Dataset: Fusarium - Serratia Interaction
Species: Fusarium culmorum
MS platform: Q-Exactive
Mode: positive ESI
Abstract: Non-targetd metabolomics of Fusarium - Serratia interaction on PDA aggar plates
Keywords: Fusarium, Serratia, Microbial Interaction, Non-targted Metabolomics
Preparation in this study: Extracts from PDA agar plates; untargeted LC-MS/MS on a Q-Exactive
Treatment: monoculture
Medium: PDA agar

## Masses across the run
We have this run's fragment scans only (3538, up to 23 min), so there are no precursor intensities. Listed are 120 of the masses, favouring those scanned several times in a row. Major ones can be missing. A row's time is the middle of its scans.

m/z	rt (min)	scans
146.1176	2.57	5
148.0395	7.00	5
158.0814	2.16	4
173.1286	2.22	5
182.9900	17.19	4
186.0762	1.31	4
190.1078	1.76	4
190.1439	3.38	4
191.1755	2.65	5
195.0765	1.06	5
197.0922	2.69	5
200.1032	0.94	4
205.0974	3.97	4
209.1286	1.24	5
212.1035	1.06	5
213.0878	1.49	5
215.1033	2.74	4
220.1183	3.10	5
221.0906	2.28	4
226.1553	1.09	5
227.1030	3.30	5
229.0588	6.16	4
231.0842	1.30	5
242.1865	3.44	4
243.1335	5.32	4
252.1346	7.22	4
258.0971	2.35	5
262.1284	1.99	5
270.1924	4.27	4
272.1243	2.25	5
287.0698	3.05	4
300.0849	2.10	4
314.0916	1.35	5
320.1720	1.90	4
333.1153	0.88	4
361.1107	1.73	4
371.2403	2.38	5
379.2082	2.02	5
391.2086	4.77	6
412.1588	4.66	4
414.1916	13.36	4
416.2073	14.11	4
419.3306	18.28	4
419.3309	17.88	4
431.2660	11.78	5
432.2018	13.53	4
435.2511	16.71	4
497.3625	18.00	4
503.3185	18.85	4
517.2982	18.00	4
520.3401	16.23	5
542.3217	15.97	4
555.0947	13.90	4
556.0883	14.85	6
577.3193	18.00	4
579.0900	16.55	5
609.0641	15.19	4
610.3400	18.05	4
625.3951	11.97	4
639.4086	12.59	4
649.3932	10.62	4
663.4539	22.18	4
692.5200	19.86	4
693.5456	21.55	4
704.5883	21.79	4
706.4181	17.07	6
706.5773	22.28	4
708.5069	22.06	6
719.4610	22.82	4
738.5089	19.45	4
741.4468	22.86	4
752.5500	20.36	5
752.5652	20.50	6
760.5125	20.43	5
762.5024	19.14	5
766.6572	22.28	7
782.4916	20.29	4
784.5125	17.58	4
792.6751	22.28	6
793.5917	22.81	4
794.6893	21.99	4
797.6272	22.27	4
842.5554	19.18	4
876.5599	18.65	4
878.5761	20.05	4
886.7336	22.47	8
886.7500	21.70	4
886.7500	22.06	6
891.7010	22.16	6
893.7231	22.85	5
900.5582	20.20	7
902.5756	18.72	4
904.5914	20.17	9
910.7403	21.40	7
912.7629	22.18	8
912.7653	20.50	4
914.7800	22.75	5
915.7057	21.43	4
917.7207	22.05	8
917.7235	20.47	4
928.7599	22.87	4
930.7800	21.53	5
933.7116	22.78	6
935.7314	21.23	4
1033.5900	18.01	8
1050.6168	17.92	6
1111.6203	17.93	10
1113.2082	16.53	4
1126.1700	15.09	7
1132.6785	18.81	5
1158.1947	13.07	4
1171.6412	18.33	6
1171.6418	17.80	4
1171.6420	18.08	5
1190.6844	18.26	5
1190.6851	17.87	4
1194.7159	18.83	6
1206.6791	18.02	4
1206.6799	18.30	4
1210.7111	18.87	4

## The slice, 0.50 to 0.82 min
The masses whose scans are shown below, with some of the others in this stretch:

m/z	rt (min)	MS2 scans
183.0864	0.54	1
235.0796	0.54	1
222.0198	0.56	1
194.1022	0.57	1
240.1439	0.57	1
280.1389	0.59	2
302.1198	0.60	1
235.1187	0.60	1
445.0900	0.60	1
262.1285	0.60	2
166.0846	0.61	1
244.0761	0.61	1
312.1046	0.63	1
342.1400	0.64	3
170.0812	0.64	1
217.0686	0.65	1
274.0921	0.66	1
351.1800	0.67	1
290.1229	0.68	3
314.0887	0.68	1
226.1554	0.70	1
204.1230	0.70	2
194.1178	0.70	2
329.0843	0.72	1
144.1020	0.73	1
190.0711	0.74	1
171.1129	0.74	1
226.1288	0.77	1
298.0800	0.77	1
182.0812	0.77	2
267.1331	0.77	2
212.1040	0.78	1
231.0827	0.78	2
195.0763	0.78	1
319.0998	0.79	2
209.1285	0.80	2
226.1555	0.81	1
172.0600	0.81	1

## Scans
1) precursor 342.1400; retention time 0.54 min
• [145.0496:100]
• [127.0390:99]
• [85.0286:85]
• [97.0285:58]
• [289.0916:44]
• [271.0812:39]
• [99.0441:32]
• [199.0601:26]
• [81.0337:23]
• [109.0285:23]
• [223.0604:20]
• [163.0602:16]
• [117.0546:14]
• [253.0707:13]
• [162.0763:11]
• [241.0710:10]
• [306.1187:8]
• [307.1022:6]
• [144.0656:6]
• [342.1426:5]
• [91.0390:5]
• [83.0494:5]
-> Likely formula C12H20O10 ([M+NH4]+, ion C12H24NO10+).
Assigned peaks:
81.0337 C5H5O+
83.0494 C5H7O+
85.0286 C4H5O2+
91.0390 C3H7O3+
97.0285 C5H5O2+
99.0441 C5H7O2+
109.0285 C6H5O2+
117.0546 C5H9O3+
127.0390 C6H7O3+
145.0496 C6H9O4+
162.0763 C6H12NO4+
163.0602 C6H11O5+
199.0601 C9H11O5+
223.0604 C11H11O5+
241.0710 C11H13O6+
253.0707 C12H13O6+
271.0812 C12H15O7+
289.0916 C12H17O8+ loss of 2 H2O + NH3
306.1187 C12H20NO8+ loss of 2 H2O
307.1022 C12H19O9+ loss of H2O + NH3
342.1426 C12H24NO10+ precursor

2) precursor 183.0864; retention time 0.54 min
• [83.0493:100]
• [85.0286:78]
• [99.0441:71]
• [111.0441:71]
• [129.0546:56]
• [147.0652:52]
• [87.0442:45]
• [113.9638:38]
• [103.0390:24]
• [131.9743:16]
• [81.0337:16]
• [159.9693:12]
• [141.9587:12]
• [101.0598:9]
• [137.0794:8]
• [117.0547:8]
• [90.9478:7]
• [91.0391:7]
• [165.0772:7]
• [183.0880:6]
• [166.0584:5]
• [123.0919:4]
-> [M+H]+ of C6H14O6; probably Mannitol, OCC(O)C(O)C(O)C(O)CO or a near isomer. Class: Organooxygen compounds.
Assigned peaks:
81.0337 C5H5O+
83.0493 C5H7O+
85.0286 C4H5O2+
87.0442 C4H7O2+
91.0391 C3H7O3+ loss of C3H8O3
99.0441 C5H7O2+
101.0598 C5H9O2+
103.0390 C4H7O3+
111.0441 C6H7O2+
117.0547 C5H9O3+
129.0546 C6H9O3+ loss of 3 H2O
147.0652 C6H11O4+ loss of 2 H2O
183.0880 C6H15O6+ precursor

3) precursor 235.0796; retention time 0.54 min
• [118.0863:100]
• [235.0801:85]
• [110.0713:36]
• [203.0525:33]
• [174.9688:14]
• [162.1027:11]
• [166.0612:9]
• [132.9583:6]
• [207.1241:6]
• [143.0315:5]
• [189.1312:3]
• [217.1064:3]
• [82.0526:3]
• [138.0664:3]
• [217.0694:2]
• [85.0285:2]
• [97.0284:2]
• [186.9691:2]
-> Tentative composition C7H16NaO7+. This ion alone may not settle the call.

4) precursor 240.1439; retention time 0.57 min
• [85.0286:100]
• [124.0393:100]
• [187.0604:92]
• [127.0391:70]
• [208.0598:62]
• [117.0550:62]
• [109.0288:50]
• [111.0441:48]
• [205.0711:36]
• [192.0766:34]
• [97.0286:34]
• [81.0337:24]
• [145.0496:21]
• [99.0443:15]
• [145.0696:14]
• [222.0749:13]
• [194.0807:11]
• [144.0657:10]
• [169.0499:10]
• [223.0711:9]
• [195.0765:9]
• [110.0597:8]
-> Tentative composition C9H22NO6+. This ion alone may not settle the call.
Assigned peaks:
81.0337 C5H5O+
85.0286 C4H5O2+
97.0286 C5H5O2+
99.0443 C5H7O2+
109.0288 C6H5O2+
110.0597 C6H8NO+
111.0441 C6H7O2+
117.0550 C5H9O3+
124.0393 C6H6NO2+
127.0391 C6H7O3+
144.0657 C6H10NO3+
145.0496 C6H9O4+

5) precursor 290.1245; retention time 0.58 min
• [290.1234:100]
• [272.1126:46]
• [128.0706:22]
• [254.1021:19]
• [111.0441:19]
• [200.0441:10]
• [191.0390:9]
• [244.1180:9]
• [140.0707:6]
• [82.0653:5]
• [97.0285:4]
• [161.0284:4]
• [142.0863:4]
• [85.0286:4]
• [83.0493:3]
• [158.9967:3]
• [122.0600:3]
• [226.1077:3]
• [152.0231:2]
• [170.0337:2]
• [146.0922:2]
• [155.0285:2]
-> Ion formula C12H20NO7+; adduct and structure open.
Assigned peaks:
82.0653 C5H8N+
83.0493 C5H7O+
85.0286 C4H5O2+
97.0285 C5H5O2+
111.0441 C6H7O2+
122.0600 C7H8NO+
128.0706 C6H10NO2+
140.0707 C7H10NO2+
142.0863 C7H12NO2+
226.1077 C11H16NO4+ loss of CH2O2 + H2O
244.1180 C11H18NO5+ loss of CH2O2
254.1021 C12H16NO5+ loss of 2 H2O
272.1126 C12H18NO6+ loss of H2O
290.1234 C12H20NO7+ precursor

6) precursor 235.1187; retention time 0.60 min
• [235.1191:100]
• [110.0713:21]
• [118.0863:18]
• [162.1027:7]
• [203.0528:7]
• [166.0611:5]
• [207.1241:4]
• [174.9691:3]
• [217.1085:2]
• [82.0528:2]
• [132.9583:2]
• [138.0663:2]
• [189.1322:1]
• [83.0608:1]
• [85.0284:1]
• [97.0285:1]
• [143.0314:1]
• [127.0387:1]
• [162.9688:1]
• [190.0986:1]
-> [M+H]+ of C11H14N4O2, probably Cyclo(his-pro), O=C1C(Cc2cnc[nH]2)N=C(O)C2CCCN12. Class: Carboxylic acids and derivatives.
Structure candidates for C11H14N4O2 [M+H]+, most likely first:
Cyclo(his-pro), O=C1C(Cc2cnc[nH]2)N=C(O)C2CCCN12: 0.73
other: 0.27
Assigned peaks:
83.0608 C4H7N2+ from *Cc1cnc[nH]1
85.0284 C4H5O2+
97.0285 C5H5O2+
110.0713 C5H8N3+ histidine immonium
118.0863 C5H12NO2+
138.0663 C6H8N3O+ loss of C5H7NO
162.1027 C9H12N3+ loss of C2H3NO2
166.0611 C7H8N3O2+ loss of C4H7N
207.1241 C10H15N4O+ loss of CO
217.1085 C11H13N4O+ loss of H2O
235.1191 C11H15N4O2+ precursor

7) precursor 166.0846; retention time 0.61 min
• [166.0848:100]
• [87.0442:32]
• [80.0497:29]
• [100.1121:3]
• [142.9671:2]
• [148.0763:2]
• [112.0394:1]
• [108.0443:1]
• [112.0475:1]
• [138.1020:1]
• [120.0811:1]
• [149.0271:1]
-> By mass alone: 87.0442 C4H7O2+, 80.0497 C5H6N+.

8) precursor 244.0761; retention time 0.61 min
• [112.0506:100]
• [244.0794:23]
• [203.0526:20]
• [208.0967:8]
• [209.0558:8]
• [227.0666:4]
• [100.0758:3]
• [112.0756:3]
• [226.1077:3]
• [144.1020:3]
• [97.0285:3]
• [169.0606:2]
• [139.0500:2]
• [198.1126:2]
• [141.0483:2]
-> Tentative formulas, best first: C9H14N3O3S+ 0.26. By mass alone: 112.0506 C4H6N3O+.

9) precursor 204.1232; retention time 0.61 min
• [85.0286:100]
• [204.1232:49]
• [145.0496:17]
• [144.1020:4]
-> Ion formula C9H18NO4+; adduct and structure open. Class: Carboxylic acids and derivatives.
Assigned peaks:
85.0286 C4H5O2+
145.0496 C6H9O4+ loss of C3H9N
204.1232 C9H18NO4+ precursor

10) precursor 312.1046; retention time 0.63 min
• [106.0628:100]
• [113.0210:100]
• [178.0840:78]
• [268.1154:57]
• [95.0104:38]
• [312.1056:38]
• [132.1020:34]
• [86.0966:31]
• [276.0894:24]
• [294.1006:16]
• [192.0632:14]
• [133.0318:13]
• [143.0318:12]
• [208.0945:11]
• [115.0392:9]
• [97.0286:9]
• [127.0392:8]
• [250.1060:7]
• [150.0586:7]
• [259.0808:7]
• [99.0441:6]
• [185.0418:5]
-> Neutral losses: CO2 to 268.1154. By mass alone: 132.1020 C6H14NO2+, 127.0392 C6H7O3+, 115.0392 C5H7O3+, 99.0441 C5H7O2+, 97.0286 C5H5O2+, 86.0966 C5H12N+.

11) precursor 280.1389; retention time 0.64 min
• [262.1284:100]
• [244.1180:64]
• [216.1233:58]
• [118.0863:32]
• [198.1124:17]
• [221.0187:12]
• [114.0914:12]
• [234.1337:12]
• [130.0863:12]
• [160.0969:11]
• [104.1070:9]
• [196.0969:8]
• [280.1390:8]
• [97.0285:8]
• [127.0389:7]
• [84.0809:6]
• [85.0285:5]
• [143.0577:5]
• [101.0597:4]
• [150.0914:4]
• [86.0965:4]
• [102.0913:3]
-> Level 3: related to the [M+H]+ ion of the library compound, CC(C)CC(NC(C=O)C(O)C(O)C(O)CO)C(=O)O, with -CH2 (-14.0157 Da). (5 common, 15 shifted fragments) That gives C11H21NO7 ([M+H]+). Probably one CH2 fewer (demethylated form or lower homolog); the site is not known. Treat the relationship as a lead only.
Assigned peaks:
85.0285 C4H5O2+
86.0965 C5H12N+
97.0285 C5H5O2+
114.0914 C6H12NO+
118.0863 C5H12NO2+
127.0389 C6H7O3+
150.0914 C9H12NO+
160.0969 C7H14NO3+
196.0969 C10H14NO3+
198.1124 C10H16NO3+
216.1233 C10H18NO4+ loss of CH2O2 + H2O
234.1337 C10H20NO5+ loss of CH2O2
244.1180 C11H18NO5+ loss of 2 H2O
262.1284 C11H20NO6+ loss of H2O
280.1390 C11H22NO7+ precursor

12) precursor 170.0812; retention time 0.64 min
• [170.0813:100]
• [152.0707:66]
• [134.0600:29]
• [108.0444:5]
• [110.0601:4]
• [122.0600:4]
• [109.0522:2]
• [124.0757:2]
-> [M+H]+ of C8H11NO3, probably pyridoxine, Cc1ncc(CO)c(CO)c1O. Class: Pyridines and derivatives.
Structure candidates for C8H11NO3 [M+H]+, most likely first:
pyridoxine, Cc1ncc(CO)c(CO)c1O: 0.79
other: 0.21
Assigned peaks:
108.0444 C6H6NO+ loss of C2H6O2
110.0601 C6H8NO+ loss of C2H4O2
122.0600 C7H8NO+ loss of CH4O2
134.0600 C8H8NO+ loss of 2 H2O
152.0707 C8H10NO2+ loss of H2O
170.0813 C8H12NO3+ precursor

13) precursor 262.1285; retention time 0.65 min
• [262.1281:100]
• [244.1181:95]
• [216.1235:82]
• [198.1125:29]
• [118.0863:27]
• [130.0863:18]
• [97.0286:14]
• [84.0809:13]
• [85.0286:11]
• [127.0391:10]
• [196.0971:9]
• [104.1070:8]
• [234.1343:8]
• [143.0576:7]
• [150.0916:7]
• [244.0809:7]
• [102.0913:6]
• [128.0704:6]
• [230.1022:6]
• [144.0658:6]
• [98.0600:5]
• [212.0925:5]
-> Appears at about the same time as scan 11, and together they fit one molecule, C11H21NO7, as [M+H]+ there and [M+H-H2O]+ here. The ion is then C11H20NO6+.
Assigned peaks:
84.0809 C5H10N+
85.0286 C4H5O2+
97.0286 C5H5O2+
98.0600 C5H8NO+
102.0913 C5H12NO+
104.1070 C5H14NO+
118.0863 C5H12NO2+
127.0391 C6H7O3+
128.0704 C6H10NO2+
130.0863 C6H12NO2+
144.0658 C6H10NO3+
150.0916 C9H12NO+
196.0971 C10H14NO3+
198.1125 C10H16NO3+ loss of CH2O2 + H2O
212.0925 C10H14NO4+
216.1235 C10H18NO4+ loss of CH2O2
230.1022 C10H16NO5+ loss of CH4O
234.1343 C10H20NO5+ loss of CO
244.1181 C11H18NO5+ loss of H2O
262.1281 C11H20NO6+ precursor

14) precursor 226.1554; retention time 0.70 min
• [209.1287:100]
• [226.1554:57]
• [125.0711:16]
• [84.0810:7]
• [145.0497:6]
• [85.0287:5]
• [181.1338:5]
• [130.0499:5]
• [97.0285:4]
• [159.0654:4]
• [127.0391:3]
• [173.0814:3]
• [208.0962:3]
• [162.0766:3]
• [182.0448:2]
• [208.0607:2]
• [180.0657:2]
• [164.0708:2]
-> Tentative composition C11H20N3O2+. Class: Carboxylic acids and derivatives.
Structure candidates for C11H19N3O2 [M+H]+, most likely first:
NCCCCC1NC(=O)C2CCCN2C1=O: 0.24
other: 0.76
Assigned peaks:
84.0810 C5H10N+
85.0287 C4H5O2+
125.0711 C6H9N2O+
181.1338 C10H17N2O+ loss of CH3NO
209.1287 C11H17N2O2+ loss of NH3
226.1554 C11H20N3O2+ precursor

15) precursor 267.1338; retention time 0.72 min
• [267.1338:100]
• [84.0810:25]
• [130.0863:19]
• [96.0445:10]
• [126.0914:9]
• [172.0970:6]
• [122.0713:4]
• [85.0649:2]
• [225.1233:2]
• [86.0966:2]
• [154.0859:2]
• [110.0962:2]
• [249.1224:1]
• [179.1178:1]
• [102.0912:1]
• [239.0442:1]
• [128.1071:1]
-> Ion formula C13H19N2O4+; adduct and structure open. Class: Carboxylic acids and derivatives.
Assigned peaks:
84.0810 C5H10N+
85.0649 C5H9O+
86.0966 C5H12N+
96.0445 C5H6NO+
102.0912 C5H12NO+
110.0962 C7H12N+
126.0914 C7H12NO+
130.0863 C6H12NO2+
154.0859 C8H12NO2+
172.0970 C8H14NO3+ loss of C5H5NO
179.1178 C10H15N2O+ loss of C3H4O3
225.1233 C11H17N2O3+ loss of C2H2O
249.1224 C13H17N2O3+ loss of H2O
267.1338 C13H19N2O4+ precursor

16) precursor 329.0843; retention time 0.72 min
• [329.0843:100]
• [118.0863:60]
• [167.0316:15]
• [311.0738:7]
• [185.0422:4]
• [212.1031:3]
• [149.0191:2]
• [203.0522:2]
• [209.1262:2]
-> Likely formula C12H18O9 ([M+Na]+, ion C12H18NaO9+).

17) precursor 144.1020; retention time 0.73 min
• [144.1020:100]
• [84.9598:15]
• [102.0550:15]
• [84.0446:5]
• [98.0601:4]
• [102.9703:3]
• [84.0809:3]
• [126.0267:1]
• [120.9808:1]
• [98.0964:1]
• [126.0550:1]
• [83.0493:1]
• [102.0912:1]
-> Ion formula C7H14NO2+; adduct and structure open.
Assigned peaks:
84.0446 C4H6NO+ loss of C3H8O
84.0809 C5H10N+ loss of C2H4O2
98.0601 C5H8NO+ loss of C2H6O
98.0964 C6H12N+ loss of CH2O2
102.0550 C4H8NO2+ loss of C3H6
144.1020 C7H14NO2+ precursor

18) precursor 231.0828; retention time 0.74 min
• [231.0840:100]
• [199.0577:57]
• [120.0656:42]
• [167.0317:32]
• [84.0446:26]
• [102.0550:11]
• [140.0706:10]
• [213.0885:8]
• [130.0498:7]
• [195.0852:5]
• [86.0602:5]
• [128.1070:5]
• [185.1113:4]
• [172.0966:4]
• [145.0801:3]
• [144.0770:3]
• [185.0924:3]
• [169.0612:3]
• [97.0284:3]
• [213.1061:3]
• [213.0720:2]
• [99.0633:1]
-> Unknown.

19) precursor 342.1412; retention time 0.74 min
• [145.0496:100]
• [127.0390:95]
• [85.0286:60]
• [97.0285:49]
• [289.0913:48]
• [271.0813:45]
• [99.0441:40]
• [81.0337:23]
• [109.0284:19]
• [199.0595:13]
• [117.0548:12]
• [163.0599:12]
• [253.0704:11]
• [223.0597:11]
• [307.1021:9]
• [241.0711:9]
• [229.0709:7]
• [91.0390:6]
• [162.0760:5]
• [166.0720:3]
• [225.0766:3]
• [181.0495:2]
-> Likely formula C12H20O10 ([M+NH4]+, ion C12H24NO10+).
Assigned peaks:
81.0337 C5H5O+
85.0286 C4H5O2+
91.0390 C3H7O3+
97.0285 C5H5O2+
99.0441 C5H7O2+
109.0284 C6H5O2+
117.0548 C5H9O3+
127.0390 C6H7O3+
145.0496 C6H9O4+
162.0760 C6H12NO4+
163.0599 C6H11O5+
199.0595 C9H11O5+
223.0597 C11H11O5+
229.0709 C10H13O6+
241.0711 C11H13O6+
253.0704 C12H13O6+
271.0813 C12H15O7+
289.0913 C12H17O8+ loss of 2 H2O + NH3
307.1021 C12H19O9+ loss of H2O + NH3

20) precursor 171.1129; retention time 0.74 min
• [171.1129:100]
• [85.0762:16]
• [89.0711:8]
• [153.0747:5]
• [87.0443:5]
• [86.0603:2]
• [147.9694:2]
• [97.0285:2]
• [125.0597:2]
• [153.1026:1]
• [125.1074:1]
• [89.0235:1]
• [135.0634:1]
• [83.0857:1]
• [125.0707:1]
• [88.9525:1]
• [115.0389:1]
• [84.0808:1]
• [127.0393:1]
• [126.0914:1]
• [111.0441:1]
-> Likely formula C8H14N2O2 ([M+H]+, ion C8H15N2O2+).
Structure candidates for C8H14N2O2 [M+H]+, most likely first:
4-(3,4-dihydro-2H-pyrrol-5-ylamino)butanoic acid, O=C(O)CCCNC1=NCCC1: 0.24
4-(2-iminopyrrolidin-1-yl)butanoic acid, N=C1CCCN1CCCC(=O)O: 0.07
other: 0.69
Assigned peaks:
83.0857 C6H11+ loss of C2H4N2O2
84.0808 C5H10N+ loss of C3H5NO2
85.0762 C4H9N2+ loss of C4H6O2
86.0603 C4H8NO+ loss of C4H7NO
87.0443 C4H7O2+ loss of C4H8N2
89.0711 C3H9N2O+ loss of C5H6O
97.0285 C5H5O2+ loss of C3H10N2
111.0441 C6H7O2+ loss of C2H8N2
125.0597 C7H9O2+ loss of CH6N2
125.0707 C6H9N2O+ loss of C2H6O
125.1074 C7H13N2+ loss of CH2O2
126.0914 C7H12NO+ loss of CH3NO
153.1026 C8H13N2O+ loss of H2O
171.1129 C8H15N2O2+ precursor

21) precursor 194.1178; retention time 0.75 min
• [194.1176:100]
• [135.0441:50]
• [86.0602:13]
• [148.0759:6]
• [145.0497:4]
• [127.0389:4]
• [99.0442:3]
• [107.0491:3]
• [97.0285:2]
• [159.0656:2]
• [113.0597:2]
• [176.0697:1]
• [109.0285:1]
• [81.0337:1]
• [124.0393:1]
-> Ion formula C11H16NO2+; adduct and structure open.
Structure candidates, most likely first:
isoproterenol, CC(C)NCC(O)c1ccc(O)c(O)c1 as [M+H-H2O]+: 0.14
2-phenyl-2-(propan-2-ylamino)acetic acid, CC(C)NC(C(=O)O)c1ccccc1 as [M+H]+: 0.06
(4-carboxyphenyl)methyl-trimethylazanium, C[N+](C)(C)Cc1ccc(C(=O)O)cc1 as [M]+: 0.05
2-phenyl-2-(propylamino)acetic acid, CCCNC(C(=O)O)c1ccccc1 as [M+H]+: 0.04
other: 0.71
Assigned peaks:
86.0602 C4H8NO+
97.0285 C5H5O2+ loss of C6H11N
99.0442 C5H7O2+ loss of C6H9N
107.0491 C7H7O+ loss of C4H9NO
135.0441 C8H7O2+ loss of C3H9N
148.0759 C9H10NO+ loss of C2H6O
194.1176 C11H16NO2+ precursor

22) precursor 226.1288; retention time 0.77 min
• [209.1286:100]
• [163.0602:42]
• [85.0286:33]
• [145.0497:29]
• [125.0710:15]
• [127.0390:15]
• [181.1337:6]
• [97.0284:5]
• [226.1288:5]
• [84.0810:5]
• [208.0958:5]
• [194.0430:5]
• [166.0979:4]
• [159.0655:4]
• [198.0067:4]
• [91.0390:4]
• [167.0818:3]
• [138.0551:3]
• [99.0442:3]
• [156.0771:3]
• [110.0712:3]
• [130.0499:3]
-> Likely formula C8H16O6 ([M+NH4]+, ion C8H20NO6+). Class: Organooxygen compounds.
Structure candidates for C8H16O6 [M+NH4]+, most likely first:
Eleutheroside C, CCOC1OC(CO)C(O)C(O)C1O: 0.32
other: 0.68
Assigned peaks:
85.0286 C4H5O2+
97.0284 C5H5O2+
127.0390 C6H7O3+
145.0497 C6H9O4+
163.0602 C6H11O5+
226.1288 C8H20NO6+ precursor

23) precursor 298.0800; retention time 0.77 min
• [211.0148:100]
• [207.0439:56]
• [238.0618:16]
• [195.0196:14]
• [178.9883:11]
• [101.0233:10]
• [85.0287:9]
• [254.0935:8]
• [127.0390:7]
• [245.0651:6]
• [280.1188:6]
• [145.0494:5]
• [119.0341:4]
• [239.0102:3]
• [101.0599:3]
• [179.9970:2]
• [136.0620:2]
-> By mass alone: 101.0233 C4H5O3+, 85.0287 C4H5O2+.

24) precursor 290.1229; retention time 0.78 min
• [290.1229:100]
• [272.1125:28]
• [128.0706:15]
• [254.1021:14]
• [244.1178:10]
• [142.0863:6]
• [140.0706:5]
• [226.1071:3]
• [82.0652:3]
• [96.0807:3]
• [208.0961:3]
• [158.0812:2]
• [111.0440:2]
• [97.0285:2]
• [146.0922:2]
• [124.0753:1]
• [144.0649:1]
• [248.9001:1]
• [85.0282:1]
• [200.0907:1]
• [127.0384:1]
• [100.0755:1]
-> Ion formula C12H20NO7+; adduct and structure open.
Assigned peaks:
82.0652 C5H8N+
85.0282 C4H5O2+
96.0807 C6H10N+
97.0285 C5H5O2+
111.0440 C6H7O2+
124.0753 C7H10NO+
128.0706 C6H10NO2+
140.0706 C7H10NO2+
142.0863 C7H12NO2+
144.0649 C6H10NO3+
158.0812 C7H12NO3+
208.0961 C11H14NO3+
226.1071 C11H16NO4+ loss of CH2O2 + H2O
244.1178 C11H18NO5+ loss of CH2O2
254.1021 C12H16NO5+ loss of 2 H2O
272.1125 C12H18NO6+ loss of H2O
290.1229 C12H20NO7+ precursor

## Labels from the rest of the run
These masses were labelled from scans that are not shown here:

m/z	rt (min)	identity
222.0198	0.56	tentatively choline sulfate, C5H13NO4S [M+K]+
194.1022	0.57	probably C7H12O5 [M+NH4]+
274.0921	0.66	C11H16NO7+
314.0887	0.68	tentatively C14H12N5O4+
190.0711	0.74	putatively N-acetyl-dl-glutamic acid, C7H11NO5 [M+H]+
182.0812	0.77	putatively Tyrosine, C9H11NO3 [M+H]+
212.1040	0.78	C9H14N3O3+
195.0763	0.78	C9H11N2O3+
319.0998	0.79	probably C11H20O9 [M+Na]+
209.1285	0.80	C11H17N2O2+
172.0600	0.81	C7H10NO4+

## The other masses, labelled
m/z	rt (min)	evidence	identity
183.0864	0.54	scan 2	likely Mannitol or an isomer, C6H14O6 [M+H]+
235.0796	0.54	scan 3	tentatively C7H16NaO7+
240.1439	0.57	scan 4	tentatively C9H22NO6+
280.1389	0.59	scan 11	probably C11H21NO7 [M+H]+
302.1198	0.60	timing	probably [M+Na]+ of the molecule that gives 280.1389 (C11H21NO7)
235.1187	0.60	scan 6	likely Cyclo(his-pro), C11H14N4O2 [M+H]+
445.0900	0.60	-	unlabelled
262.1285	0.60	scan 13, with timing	probably [M+H-H2O]+ of the molecule that gives 280.1389 (C11H21NO7)
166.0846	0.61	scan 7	unlabelled
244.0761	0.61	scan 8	unlabelled
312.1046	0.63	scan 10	unlabelled
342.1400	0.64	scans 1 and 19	probably C12H20O10 [M+NH4]+
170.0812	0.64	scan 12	likely pyridoxine, C8H11NO3 [M+H]+
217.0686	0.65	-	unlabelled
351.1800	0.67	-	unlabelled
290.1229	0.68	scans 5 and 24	C12H20NO7+
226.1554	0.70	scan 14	tentatively C11H20N3O2+
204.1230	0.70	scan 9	C9H18NO4+
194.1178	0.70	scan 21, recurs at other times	C11H16NO2+ (perhaps background, or a peak's tail)
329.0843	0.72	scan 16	probably C12H18O9 [M+Na]+
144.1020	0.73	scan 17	C7H14NO2+
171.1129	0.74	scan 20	probably C8H14N2O2 [M+H]+
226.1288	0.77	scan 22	probably C8H16O6 [M+NH4]+
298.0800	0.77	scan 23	unlabelled
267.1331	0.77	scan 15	C13H19N2O4+
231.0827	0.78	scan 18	unlabelled
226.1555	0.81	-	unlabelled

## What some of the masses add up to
- At 0.59 min, 3 masses probably come from one molecule, C11H21NO7: 280.1389 [M+H]+, 302.1198 [M+Na]+ and 262.1285 [M+H-H2O]+.